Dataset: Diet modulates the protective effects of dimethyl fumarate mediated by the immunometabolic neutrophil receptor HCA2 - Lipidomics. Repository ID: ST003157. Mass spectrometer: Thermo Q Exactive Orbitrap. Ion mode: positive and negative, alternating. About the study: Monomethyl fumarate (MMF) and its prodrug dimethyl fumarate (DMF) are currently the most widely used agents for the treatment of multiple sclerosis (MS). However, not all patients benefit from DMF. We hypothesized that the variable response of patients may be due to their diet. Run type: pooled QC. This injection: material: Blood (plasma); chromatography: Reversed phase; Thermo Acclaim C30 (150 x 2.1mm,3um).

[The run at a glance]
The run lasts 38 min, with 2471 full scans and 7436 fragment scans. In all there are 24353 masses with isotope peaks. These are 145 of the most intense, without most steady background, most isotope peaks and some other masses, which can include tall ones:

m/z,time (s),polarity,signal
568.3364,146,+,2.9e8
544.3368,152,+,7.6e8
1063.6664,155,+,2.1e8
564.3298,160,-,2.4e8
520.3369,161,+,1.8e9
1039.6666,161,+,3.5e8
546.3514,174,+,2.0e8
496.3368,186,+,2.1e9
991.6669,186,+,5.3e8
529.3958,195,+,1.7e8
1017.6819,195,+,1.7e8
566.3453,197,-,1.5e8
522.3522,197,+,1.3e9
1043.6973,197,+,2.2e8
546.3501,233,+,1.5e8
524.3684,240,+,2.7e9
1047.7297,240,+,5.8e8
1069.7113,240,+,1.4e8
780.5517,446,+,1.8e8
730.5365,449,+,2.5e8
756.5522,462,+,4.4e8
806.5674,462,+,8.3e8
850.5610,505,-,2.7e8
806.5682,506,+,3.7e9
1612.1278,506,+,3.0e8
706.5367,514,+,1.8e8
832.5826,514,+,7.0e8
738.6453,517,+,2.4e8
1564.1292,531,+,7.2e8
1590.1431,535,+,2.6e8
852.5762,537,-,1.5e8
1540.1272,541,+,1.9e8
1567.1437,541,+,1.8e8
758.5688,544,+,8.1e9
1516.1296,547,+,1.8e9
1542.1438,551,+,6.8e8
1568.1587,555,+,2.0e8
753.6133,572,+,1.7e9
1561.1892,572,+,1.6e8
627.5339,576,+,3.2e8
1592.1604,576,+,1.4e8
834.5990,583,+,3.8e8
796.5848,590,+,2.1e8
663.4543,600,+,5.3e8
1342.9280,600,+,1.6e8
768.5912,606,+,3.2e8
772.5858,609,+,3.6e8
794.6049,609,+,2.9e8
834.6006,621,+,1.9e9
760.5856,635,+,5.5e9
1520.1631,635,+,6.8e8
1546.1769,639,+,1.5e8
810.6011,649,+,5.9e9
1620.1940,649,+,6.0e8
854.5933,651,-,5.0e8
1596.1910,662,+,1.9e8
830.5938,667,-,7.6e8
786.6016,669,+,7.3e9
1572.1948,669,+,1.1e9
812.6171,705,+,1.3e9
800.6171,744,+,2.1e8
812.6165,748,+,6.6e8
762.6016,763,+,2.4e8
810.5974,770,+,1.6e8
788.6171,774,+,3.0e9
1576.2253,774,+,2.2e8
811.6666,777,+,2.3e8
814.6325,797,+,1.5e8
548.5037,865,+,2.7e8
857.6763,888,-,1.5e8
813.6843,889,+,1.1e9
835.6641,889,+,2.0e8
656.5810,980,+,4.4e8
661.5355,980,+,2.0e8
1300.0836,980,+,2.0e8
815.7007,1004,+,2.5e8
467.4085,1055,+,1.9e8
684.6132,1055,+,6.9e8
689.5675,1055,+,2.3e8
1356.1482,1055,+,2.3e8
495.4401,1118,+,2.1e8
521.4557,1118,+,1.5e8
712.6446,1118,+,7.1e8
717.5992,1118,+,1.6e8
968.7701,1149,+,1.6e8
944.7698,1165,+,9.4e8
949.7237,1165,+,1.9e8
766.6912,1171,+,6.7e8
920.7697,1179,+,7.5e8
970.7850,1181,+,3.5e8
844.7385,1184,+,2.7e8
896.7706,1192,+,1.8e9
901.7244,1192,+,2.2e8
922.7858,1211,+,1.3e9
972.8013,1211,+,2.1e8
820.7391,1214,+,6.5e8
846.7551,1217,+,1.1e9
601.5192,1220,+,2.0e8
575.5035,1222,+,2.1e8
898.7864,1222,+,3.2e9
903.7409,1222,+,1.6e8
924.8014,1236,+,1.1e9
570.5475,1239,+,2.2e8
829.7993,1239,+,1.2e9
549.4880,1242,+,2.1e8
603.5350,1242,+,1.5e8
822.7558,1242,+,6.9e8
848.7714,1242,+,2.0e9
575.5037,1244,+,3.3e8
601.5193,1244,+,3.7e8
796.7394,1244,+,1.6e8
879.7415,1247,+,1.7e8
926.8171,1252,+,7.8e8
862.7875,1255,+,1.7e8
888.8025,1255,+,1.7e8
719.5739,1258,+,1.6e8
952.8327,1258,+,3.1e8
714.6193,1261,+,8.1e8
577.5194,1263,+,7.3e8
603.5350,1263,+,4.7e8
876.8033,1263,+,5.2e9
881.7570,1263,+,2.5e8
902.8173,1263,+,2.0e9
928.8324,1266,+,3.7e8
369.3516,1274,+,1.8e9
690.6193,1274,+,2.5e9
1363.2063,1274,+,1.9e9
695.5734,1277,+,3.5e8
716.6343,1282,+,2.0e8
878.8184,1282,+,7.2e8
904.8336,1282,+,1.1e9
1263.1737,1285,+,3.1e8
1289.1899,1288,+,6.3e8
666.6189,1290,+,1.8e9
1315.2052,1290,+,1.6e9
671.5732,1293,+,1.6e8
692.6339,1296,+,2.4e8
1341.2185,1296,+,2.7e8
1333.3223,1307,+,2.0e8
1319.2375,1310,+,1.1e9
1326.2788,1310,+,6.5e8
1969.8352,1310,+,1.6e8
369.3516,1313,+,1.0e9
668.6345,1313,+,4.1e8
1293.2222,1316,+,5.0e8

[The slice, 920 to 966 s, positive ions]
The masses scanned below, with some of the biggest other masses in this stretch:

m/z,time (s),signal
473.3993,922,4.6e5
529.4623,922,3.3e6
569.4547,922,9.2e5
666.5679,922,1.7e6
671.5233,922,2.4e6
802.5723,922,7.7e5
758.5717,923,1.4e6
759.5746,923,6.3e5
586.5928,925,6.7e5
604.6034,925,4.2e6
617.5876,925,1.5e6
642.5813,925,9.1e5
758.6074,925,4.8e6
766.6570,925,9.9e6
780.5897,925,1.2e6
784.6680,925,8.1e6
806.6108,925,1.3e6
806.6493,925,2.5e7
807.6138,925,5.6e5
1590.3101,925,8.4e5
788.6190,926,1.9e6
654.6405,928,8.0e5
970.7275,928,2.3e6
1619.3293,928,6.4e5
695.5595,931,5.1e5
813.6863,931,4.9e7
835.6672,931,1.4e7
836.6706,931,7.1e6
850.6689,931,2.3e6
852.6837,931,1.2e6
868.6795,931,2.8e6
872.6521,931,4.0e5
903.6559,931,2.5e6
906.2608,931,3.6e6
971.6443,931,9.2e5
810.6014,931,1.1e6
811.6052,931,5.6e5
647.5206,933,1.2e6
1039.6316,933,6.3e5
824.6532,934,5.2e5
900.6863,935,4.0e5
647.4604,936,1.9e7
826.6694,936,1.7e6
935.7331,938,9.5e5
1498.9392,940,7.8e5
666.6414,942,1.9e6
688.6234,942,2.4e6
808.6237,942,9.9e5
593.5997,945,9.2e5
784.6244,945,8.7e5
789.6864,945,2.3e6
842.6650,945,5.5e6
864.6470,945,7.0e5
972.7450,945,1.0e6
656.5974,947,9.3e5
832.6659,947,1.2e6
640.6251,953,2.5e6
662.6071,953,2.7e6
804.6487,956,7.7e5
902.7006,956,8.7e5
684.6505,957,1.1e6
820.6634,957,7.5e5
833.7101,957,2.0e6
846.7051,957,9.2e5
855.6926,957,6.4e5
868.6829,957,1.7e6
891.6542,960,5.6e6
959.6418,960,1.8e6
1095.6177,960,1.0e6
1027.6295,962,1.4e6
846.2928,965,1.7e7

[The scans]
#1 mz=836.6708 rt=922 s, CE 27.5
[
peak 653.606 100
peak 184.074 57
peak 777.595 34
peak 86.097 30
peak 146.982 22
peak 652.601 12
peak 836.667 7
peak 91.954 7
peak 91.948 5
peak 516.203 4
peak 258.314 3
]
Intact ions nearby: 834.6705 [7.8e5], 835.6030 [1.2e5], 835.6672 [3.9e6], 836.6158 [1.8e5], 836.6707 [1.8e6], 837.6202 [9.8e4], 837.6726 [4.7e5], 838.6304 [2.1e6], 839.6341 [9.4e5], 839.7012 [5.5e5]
Likely the lipid SM 42:2;O2 (C47H93N2O6P, [M+Na]+). What was isolated is the M+1 isotope of that ion.

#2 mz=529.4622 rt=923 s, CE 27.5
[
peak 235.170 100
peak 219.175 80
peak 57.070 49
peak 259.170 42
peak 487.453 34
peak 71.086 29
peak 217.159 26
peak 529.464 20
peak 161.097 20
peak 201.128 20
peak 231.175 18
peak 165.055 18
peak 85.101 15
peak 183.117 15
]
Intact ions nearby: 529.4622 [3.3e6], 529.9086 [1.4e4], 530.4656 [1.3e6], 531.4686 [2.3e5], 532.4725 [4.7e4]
Ion formula probably C35H61O3+.
Annotated peaks:
- m/z 529.464 C35H61O3+ (precursor)
- m/z 487.453 C33H59O2+ (loss of C2H2O)
- m/z 259.170 C17H23O2+
- m/z 235.170 C15H23O2+
- m/z 231.175 C16H23O+
- m/z 219.175 C15H23O+
- m/z 217.159 C15H21O+
- m/z 201.128 C14H17O+
- m/z 183.117 C14H15+
- m/z 165.055 C9H9O3+
- m/z 161.097 C11H13O+
- m/z 85.101 C6H13+
- m/z 71.086 C5H11+
- m/z 57.070 C4H9+

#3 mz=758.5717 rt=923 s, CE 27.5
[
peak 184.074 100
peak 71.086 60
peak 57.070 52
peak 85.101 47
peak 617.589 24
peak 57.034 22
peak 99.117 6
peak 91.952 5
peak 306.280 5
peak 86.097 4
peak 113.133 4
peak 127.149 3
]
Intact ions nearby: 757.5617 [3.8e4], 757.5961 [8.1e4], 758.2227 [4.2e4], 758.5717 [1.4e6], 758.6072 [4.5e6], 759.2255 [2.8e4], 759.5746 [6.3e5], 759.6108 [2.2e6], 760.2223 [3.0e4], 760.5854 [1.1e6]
Ion formula probably C42H81NO8P+. Class: Glycerophospholipids. The spectrum may be mixed.
Annotated peaks:
- m/z 617.589 C41H77O3+
- m/z 306.280 C20H36NO+
- m/z 184.074 C5H15NO4P+
- m/z 99.117 C7H15+
- m/z 86.097 C5H12N+
- m/z 85.101 C6H13+
- m/z 71.086 C5H11+
- m/z 57.070 C4H9+
- m/z 57.034 C3H5O+

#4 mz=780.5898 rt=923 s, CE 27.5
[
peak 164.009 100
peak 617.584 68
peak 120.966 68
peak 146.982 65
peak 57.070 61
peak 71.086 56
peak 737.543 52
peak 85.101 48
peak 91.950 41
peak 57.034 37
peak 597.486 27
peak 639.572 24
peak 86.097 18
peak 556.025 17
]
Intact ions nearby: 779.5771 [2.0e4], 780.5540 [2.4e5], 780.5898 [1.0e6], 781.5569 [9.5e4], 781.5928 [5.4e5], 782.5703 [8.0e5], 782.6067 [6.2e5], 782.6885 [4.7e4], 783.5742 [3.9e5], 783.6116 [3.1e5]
Ion formula probably C43H84NNaO7P+.
Annotated peaks:
- m/z 639.572 C41H76NaO3+
- m/z 164.009 C2H8NNaO4P+
- m/z 146.982 C2H5NaO4P+
- m/z 86.097 C5H12N+
- m/z 85.101 C6H13+
- m/z 71.086 C5H11+
- m/z 57.070 C4H9+
- m/z 57.034 C3H5O+

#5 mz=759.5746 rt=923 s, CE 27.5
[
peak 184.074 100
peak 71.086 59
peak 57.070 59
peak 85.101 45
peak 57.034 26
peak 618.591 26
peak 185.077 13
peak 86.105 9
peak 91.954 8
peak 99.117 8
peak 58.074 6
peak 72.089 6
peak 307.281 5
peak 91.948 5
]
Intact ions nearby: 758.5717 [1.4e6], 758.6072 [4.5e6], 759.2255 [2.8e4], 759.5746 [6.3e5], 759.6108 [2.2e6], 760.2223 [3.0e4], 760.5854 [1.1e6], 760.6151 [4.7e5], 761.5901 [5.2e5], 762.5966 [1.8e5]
Tentatively the lipid PC 34:2 (C42H80NO8P, [M+H]+). What was isolated is the M+1 isotope of that ion. The spectrum may be mixed.

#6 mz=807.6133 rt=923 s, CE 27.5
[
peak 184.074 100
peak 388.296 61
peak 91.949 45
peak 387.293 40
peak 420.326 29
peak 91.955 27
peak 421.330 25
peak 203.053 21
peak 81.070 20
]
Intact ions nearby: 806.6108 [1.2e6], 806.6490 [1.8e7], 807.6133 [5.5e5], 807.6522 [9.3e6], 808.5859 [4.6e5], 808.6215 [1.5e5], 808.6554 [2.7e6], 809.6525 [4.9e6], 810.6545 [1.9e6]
Ion formula probably C47H85NO7P+. What was isolated is the M+1 isotope of that ion. The spectrum may be mixed.

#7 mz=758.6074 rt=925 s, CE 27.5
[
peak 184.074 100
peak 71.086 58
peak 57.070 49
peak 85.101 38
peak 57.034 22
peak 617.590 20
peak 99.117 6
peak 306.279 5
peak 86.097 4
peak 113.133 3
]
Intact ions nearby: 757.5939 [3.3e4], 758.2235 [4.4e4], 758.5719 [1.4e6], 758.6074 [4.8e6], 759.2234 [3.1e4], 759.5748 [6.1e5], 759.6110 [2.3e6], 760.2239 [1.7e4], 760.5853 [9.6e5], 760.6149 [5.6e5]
Elutes with scan 4, and together they fit one molecule, C43H84NO7P, as [M+Na]+ there and [M+H]+ here. The ion is then C43H85NO7P+.
Annotated peaks:
- m/z 617.590 C41H77O3+
- m/z 306.279 C20H36NO+
- m/z 184.074 C5H15NO4P+
- m/z 99.117 C7H15+
- m/z 85.101 C6H13+
- m/z 71.086 C5H11+
- m/z 57.070 C4H9+
- m/z 57.034 C3H5O+

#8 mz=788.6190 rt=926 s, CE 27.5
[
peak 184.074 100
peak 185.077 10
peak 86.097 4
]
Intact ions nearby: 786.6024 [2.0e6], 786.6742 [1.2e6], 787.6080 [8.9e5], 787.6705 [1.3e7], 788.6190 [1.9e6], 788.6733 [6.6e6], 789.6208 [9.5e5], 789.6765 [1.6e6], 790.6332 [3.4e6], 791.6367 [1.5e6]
C44H87NO8P+; most likely C44H86NO8P as [M+H]+. No structure assigned.
Annotated peaks:
- m/z 184.074 C5H15NO4P+

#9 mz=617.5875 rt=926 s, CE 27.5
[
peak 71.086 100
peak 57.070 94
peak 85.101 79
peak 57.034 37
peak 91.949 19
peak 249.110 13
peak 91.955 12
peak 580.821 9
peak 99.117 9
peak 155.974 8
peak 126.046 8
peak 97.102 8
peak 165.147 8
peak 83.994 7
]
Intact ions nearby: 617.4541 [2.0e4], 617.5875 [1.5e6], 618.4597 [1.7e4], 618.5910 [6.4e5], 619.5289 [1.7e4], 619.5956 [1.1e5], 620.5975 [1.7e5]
Candidate ion formulas, none certain: C41H77O3+, score 0.76. The first would be C41H76O3 as [M+H]+. Under C41H77O3+: assigned product ions: 99.117 C7H15+, 97.102 C7H13+, 85.101 C6H13+, 71.086 C5H11+, 57.070 C4H9+, 57.034 C3H5O+. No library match.

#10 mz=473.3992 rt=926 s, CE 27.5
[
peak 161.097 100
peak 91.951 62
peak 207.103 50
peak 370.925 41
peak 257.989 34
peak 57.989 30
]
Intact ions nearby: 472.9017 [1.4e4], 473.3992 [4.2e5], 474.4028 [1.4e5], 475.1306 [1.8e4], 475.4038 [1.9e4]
[M+H]+ of C31H52O3; a weak lead is alpha-TOCHOPHERYL ACETATE, CC(=O)Oc1c(C)c(C)c2c(c1C)CCC(C)(CCCC(C)CCCC(C)CCCC(C)C)O2 or something close to it. Much of the strong signal is not assigned to this ion.

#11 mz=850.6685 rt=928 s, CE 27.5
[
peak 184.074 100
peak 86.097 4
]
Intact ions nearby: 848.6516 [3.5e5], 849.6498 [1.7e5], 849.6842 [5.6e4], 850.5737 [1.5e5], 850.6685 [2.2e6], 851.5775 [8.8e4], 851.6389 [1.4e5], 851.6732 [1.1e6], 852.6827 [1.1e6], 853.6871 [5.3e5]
[M+H]+ of PC O-42:5, C50H92NO7P (rule-based lipid annotation). Only the total of carbons and double bonds is known.
Annotated peaks:
- m/z 184.074 C5H15NO4P+

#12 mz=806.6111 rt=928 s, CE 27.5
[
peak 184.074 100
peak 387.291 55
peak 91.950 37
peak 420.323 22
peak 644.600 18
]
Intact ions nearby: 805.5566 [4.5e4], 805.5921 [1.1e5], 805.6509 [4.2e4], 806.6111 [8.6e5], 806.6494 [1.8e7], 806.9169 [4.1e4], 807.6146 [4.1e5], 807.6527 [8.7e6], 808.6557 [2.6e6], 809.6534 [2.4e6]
Ion formula probably C47H85NO7P+. A better scan would help confirm this. The spectrum may be mixed.
Annotated peaks:
- m/z 644.600 C42H78NO3+
- m/z 420.323 C22H47NO4P+
- m/z 387.291 C25H39O3+
- m/z 184.074 C5H15NO4P+

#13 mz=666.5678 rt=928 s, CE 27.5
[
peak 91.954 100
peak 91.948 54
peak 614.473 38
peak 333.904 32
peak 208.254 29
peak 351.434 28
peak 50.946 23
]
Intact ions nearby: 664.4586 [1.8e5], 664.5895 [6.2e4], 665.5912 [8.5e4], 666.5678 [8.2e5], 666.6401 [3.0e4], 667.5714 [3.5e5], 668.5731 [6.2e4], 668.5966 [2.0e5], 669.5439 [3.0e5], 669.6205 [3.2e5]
Reads as inorganic or metal-containing ion.

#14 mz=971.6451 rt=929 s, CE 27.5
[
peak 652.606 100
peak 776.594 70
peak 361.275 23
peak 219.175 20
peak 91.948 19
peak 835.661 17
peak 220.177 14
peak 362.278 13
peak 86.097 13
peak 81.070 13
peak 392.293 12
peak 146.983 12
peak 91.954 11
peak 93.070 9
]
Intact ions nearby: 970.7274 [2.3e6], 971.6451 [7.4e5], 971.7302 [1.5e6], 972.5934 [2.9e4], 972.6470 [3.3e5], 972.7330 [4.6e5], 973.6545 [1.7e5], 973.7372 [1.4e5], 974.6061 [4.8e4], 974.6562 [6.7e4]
Low-mass fragments fit 93.070 C7H9+, 86.097 C5H12N+, 81.070 C6H9+. No formula scored well. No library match. The spectrum may be mixed.

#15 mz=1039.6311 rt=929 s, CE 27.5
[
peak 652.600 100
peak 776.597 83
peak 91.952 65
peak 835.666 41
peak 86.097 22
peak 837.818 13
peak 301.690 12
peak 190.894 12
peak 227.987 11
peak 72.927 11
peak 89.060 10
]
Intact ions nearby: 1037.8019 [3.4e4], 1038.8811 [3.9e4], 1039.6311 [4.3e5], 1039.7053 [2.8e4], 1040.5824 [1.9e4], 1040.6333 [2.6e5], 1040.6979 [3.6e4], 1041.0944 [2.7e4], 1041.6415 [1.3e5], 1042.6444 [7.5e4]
Low-mass fragments fit 89.060 C4H9O2+, 86.097 C5H12N+. Commonly read as 86.097 (leucine or isoleucine immonium), though other structures fit. No formula scored well. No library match.

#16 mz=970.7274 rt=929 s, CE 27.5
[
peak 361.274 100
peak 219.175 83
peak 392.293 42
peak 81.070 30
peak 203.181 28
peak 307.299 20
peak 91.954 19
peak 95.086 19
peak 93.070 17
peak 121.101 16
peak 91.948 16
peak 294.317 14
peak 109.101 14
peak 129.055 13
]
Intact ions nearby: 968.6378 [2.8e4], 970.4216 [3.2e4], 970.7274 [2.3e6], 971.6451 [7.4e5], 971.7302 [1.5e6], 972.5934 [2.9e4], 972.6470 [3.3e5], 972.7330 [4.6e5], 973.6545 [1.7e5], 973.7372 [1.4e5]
Low-mass fragments fit 121.101 C9H13+, 109.101 C8H13+, 95.086 C7H11+, 93.070 C7H9+, 81.070 C6H9+. No formula scored well. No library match.

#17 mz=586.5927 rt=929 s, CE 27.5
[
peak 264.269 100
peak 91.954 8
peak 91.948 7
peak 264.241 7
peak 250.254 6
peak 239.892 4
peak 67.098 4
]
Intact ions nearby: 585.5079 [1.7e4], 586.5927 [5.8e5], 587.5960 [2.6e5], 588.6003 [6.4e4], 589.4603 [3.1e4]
Tentatively the lipid Cer 40:1;O2 (C40H79NO3, [M+H-2H2O]+).
Annotated peaks:
- m/z 264.269 C18H34N+
- m/z 250.254 C17H32N+

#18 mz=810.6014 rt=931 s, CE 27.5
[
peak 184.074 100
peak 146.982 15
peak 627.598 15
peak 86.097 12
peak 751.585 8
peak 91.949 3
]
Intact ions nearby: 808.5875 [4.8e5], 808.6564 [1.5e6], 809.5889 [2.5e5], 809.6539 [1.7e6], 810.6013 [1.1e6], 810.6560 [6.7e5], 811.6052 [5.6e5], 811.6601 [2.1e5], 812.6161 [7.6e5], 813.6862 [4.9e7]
C46H85NO8P+; most likely C46H84NO8P as [M+H]+. No structure assigned. A better scan would help confirm this.
Annotated peaks:
- m/z 184.074 C5H15NO4P+
- m/z 86.097 C5H12N+

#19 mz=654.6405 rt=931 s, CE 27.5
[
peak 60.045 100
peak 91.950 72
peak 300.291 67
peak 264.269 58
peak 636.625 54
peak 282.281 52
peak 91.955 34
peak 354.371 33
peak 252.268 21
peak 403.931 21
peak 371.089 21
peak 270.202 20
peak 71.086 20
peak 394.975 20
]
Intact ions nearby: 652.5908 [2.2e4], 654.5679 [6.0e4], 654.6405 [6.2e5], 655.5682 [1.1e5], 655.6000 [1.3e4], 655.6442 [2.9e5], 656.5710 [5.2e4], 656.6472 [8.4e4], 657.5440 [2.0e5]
The ion is C41H84NO4+. A better scan would help confirm this.

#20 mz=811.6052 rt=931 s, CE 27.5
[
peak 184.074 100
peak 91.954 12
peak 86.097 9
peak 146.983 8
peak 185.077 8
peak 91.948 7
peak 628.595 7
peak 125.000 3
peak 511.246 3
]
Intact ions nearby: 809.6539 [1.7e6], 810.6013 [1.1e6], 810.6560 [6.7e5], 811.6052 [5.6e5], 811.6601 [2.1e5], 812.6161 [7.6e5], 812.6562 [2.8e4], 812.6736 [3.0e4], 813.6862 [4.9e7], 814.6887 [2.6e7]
[M+H]+ of PC 38:4, C46H84NO8P. What was isolated is the M+1 isotope of that ion.

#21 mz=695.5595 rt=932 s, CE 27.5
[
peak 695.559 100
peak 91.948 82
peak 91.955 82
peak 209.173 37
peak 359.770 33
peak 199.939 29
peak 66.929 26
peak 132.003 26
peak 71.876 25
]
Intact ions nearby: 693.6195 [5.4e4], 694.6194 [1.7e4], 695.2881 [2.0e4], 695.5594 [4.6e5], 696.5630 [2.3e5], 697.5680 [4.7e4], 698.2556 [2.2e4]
Reads as inorganic or metal-containing ion.

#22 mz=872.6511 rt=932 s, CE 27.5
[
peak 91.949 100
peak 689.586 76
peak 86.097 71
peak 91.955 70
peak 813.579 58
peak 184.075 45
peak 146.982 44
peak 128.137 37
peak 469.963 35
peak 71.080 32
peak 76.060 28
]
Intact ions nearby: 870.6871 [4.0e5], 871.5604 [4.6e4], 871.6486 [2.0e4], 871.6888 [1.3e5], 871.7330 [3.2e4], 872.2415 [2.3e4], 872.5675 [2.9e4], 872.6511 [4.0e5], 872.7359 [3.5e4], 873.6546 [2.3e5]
Elutes with scan 11, and the two masses fit one molecule, C50H92NO7P, as [M+H]+ there and [M+Na]+ here. That would make the ion C50H92NNaO7P+.

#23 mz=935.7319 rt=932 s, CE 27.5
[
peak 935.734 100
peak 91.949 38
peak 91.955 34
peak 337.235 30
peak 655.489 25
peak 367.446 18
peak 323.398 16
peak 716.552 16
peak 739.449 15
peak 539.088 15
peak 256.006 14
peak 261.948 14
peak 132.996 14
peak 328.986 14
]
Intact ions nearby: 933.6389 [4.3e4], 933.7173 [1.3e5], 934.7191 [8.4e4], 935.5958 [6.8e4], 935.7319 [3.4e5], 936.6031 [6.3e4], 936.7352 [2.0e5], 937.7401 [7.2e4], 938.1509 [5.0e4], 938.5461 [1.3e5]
Ion formula probably C57H100NaO8+. A better scan would help confirm this. Much of the strong signal is not assigned to this ion.

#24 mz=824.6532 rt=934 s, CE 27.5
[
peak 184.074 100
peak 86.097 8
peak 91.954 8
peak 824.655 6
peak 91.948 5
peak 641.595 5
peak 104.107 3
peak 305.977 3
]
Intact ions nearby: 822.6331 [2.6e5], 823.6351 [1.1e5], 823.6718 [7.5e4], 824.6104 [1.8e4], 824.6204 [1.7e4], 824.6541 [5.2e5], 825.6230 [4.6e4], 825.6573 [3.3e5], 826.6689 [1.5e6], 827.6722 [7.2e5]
[M+H]+ of PC O-40:4, C48H90NO7P (rule-based lipid annotation). Sum composition; the individual chains are not resolved.
Annotated peaks:
- m/z 824.655 C48H91NO7P+ (precursor)
- m/z 184.074 C5H15NO4P+
- m/z 86.097 C5H12N+

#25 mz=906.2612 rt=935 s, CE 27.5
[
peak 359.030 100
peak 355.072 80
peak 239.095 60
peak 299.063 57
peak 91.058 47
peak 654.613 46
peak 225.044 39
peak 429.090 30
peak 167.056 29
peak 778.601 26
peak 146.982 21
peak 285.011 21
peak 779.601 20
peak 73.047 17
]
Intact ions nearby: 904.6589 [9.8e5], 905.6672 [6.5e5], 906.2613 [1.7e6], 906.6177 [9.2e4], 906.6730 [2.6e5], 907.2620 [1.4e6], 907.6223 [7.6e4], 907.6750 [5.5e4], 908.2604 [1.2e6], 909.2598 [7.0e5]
Reads as siloxane background ion.

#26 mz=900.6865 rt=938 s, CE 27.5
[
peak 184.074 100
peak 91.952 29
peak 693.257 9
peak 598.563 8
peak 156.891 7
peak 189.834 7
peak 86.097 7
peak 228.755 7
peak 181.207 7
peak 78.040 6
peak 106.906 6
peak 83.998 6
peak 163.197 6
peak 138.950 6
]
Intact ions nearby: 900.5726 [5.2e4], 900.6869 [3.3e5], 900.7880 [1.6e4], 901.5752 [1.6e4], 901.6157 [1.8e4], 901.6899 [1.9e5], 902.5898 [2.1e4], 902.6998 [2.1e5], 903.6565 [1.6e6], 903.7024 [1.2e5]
C54H95NO7P+; most likely C54H94NO7P as [M+H]+. No structure assigned. A better scan would help confirm this.
Annotated peaks:
- m/z 184.074 C5H15NO4P+
- m/z 86.097 C5H12N+

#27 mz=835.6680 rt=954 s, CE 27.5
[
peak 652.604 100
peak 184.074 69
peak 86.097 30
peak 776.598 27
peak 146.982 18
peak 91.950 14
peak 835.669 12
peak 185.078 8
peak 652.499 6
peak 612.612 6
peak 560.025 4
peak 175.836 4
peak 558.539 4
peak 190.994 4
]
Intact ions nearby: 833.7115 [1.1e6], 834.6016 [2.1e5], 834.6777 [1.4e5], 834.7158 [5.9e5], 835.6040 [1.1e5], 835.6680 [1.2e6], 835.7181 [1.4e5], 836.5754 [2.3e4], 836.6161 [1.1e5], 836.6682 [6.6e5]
C47H93N2NaO6P+; most likely C47H93N2O6P as [M+Na]+. No structure assigned.
Annotated peaks:
- m/z 835.669 C47H93N2NaO6P+ (precursor)
- m/z 776.598 C44H84NNaO6P+ (loss of C3H9N)
- m/z 612.612 C42H78NO+
- m/z 146.982 C2H5NaO4P+
- m/z 86.097 C5H12N+

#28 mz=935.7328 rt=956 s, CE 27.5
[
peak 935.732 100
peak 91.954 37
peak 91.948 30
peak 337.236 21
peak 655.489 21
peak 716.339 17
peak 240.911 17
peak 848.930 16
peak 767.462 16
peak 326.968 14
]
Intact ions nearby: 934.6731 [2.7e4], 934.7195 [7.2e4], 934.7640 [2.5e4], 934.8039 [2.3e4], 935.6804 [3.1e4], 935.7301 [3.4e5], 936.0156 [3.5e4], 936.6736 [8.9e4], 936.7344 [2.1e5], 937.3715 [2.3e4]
Ion formula probably C57H100NaO8+. A better scan would help confirm this. Much of the strong signal is not assigned to this ion.

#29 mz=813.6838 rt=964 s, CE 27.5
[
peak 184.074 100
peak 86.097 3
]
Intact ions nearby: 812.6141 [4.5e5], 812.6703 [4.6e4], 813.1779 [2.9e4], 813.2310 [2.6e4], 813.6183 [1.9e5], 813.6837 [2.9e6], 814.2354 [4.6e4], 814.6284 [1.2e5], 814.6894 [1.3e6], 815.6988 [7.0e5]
Comes out with scan 27, and together they fit one molecule, C47H93N2O6P, as [M+Na]+ there and [M+H]+ here. Level 3: SM 42:2;O2 | C47H93N2O6P | [M+H]+.
Annotated peaks:
- m/z 184.074 C5H15NO4P+

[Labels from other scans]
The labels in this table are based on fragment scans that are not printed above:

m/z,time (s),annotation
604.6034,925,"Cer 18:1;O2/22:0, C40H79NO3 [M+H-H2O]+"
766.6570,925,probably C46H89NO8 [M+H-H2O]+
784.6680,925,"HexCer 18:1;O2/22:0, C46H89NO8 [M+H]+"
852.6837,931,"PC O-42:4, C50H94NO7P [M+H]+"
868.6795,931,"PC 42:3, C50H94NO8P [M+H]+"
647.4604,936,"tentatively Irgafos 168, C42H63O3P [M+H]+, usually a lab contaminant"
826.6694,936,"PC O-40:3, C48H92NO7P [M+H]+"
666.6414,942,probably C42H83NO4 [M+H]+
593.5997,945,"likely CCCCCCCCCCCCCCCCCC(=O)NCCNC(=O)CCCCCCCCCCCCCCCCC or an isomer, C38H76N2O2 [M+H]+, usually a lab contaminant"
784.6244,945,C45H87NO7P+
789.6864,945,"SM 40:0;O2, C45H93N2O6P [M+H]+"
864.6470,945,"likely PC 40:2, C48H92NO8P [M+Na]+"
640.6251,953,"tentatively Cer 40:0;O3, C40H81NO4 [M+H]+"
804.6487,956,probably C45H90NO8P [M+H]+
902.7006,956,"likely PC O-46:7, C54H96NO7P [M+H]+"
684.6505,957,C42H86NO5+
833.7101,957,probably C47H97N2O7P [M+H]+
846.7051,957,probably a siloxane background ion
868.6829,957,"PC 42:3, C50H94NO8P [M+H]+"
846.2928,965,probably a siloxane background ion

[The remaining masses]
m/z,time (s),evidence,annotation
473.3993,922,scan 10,"tentatively alpha-TOCHOPHERYL ACETATE or an isomer, C31H52O3 [M+H]+ (the spectrum may be mixed)"
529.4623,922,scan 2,tentatively C35H61O3+
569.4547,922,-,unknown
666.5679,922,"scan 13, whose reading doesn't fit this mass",unknown
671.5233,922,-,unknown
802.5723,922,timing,probably [M+2Na-H]+ of the molecule that gives 758.6074 (tentatively C43H84NO7P)
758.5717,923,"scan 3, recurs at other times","tentatively C42H81NO8P+ (the spectrum may be mixed) (perhaps background, or a peak's tail)"
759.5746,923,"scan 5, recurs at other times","perhaps an isotope peak of C42H81NO8P+ (perhaps background, or a peak's tail)"
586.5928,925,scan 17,"tentatively Cer 40:1;O2, C40H79NO3 [M+H-2H2O]+"
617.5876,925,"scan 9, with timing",probably an in-source fragment of the molecule that gives 758.6074 (tentatively C43H84NO7P)
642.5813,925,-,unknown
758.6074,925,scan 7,"tentatively C43H85NO7P+, which with 780.5897, 802.5723 and 617.5876 fits [M+H]+ of C43H84NO7P"
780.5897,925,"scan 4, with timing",probably [M+Na]+ of the molecule that gives 758.6074 (tentatively C43H84NO7P)
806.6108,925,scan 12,tentatively C47H85NO7P+ (the spectrum may be mixed)
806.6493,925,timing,probably [M+Na]+ of the molecule that gives 784.6680 (HexCer 18:1;O2/22:0)
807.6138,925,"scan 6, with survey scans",probably an isotope peak of 806.6108
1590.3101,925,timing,probably [2M+Na]+ of the molecule that gives 784.6680 (HexCer 18:1;O2/22:0)
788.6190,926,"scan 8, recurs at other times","probably C44H86NO8P [M+H]+ (perhaps background, or a peak's tail)"
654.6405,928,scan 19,probably C41H84NO4+
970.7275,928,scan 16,unknown
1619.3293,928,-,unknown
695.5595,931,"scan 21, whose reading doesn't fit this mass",unknown
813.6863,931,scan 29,"SM 42:2;O2, C47H93N2O6P [M+H]+"
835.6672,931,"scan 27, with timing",probably [M+Na]+ of the molecule that gives 813.6863 (SM 42:2;O2)
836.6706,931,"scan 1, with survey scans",probably an isotope peak of 835.6672
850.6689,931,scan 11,"PC O-42:5, C50H92NO7P [M+H]+"
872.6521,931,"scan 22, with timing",probably [M+Na]+ of the molecule that gives 850.6689 (PC O-42:5)
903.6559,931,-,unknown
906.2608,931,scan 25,probably a siloxane background ion
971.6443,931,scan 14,unknown
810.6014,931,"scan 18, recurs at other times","probably C46H84NO8P [M+H]+ (perhaps background, or a peak's tail)"
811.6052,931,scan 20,perhaps an isotope peak of C46H85NO8P+
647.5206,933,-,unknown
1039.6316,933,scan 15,unknown
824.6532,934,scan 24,"PC O-40:4, C48H90NO7P [M+H]+"
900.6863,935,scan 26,probably C54H94NO7P [M+H]+
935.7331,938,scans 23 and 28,tentatively C57H100NaO8+ (the spectrum may be mixed)
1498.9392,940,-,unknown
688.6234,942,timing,probably [M+Na]+ of the molecule that gives 666.6414 (C42H83NO4)
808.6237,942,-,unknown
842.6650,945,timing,probably [M+H]+ of the molecule that gives 864.6470 (likely PC 40:2)
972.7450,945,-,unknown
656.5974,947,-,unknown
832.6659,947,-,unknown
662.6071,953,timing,probably [M+Na]+ of the molecule that gives 640.6251 (tentatively Cer 40:0;O3)
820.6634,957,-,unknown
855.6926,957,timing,probably [M+Na]+ of the molecule that gives 833.7101 (C47H97N2O7P)
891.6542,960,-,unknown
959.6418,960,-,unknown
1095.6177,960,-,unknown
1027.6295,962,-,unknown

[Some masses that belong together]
- At 925 s, 3 masses probably come from one molecule, HexCer 18:1;O2/22:0 (C46H89NO8): 784.6680 [M+H]+, 806.6493 [M+Na]+ and 1590.3101 [2M+Na]+.
- At 925 s, 4 masses probably come from one molecule, C43H84NO7P: 758.6074 [M+H]+, 780.5897 [M+Na]+, 802.5723 [M+2Na-H]+ and 617.5876 fragment.
- At 931 s, 2 masses probably come from one molecule, SM 42:2;O2 (C47H93N2O6P): 813.6863 [M+H]+ and 835.6672 [M+Na]+.
- At 931 s, 2 masses probably come from one molecule, PC O-42:5 (C50H92NO7P): 850.6689 [M+H]+ and 872.6521 [M+Na]+.
- At 942 s, 2 masses probably come from one molecule, C42H83NO4: 666.6414 [M+H]+ and 688.6234 [M+Na]+.
- At 945 s, 2 masses probably come from one molecule, likely PC 40:2 (C48H92NO8P): 864.6470 [M+Na]+ and 842.6650 [M+H]+.
- At 953 s, 2 masses probably come from one molecule, tentatively Cer 40:0;O3 (C40H81NO4): 640.6251 [M+H]+ and 662.6071 [M+Na]+.
- At 957 s, 2 masses probably come from one molecule, C47H97N2O7P: 833.7101 [M+H]+ and 855.6926 [M+Na]+.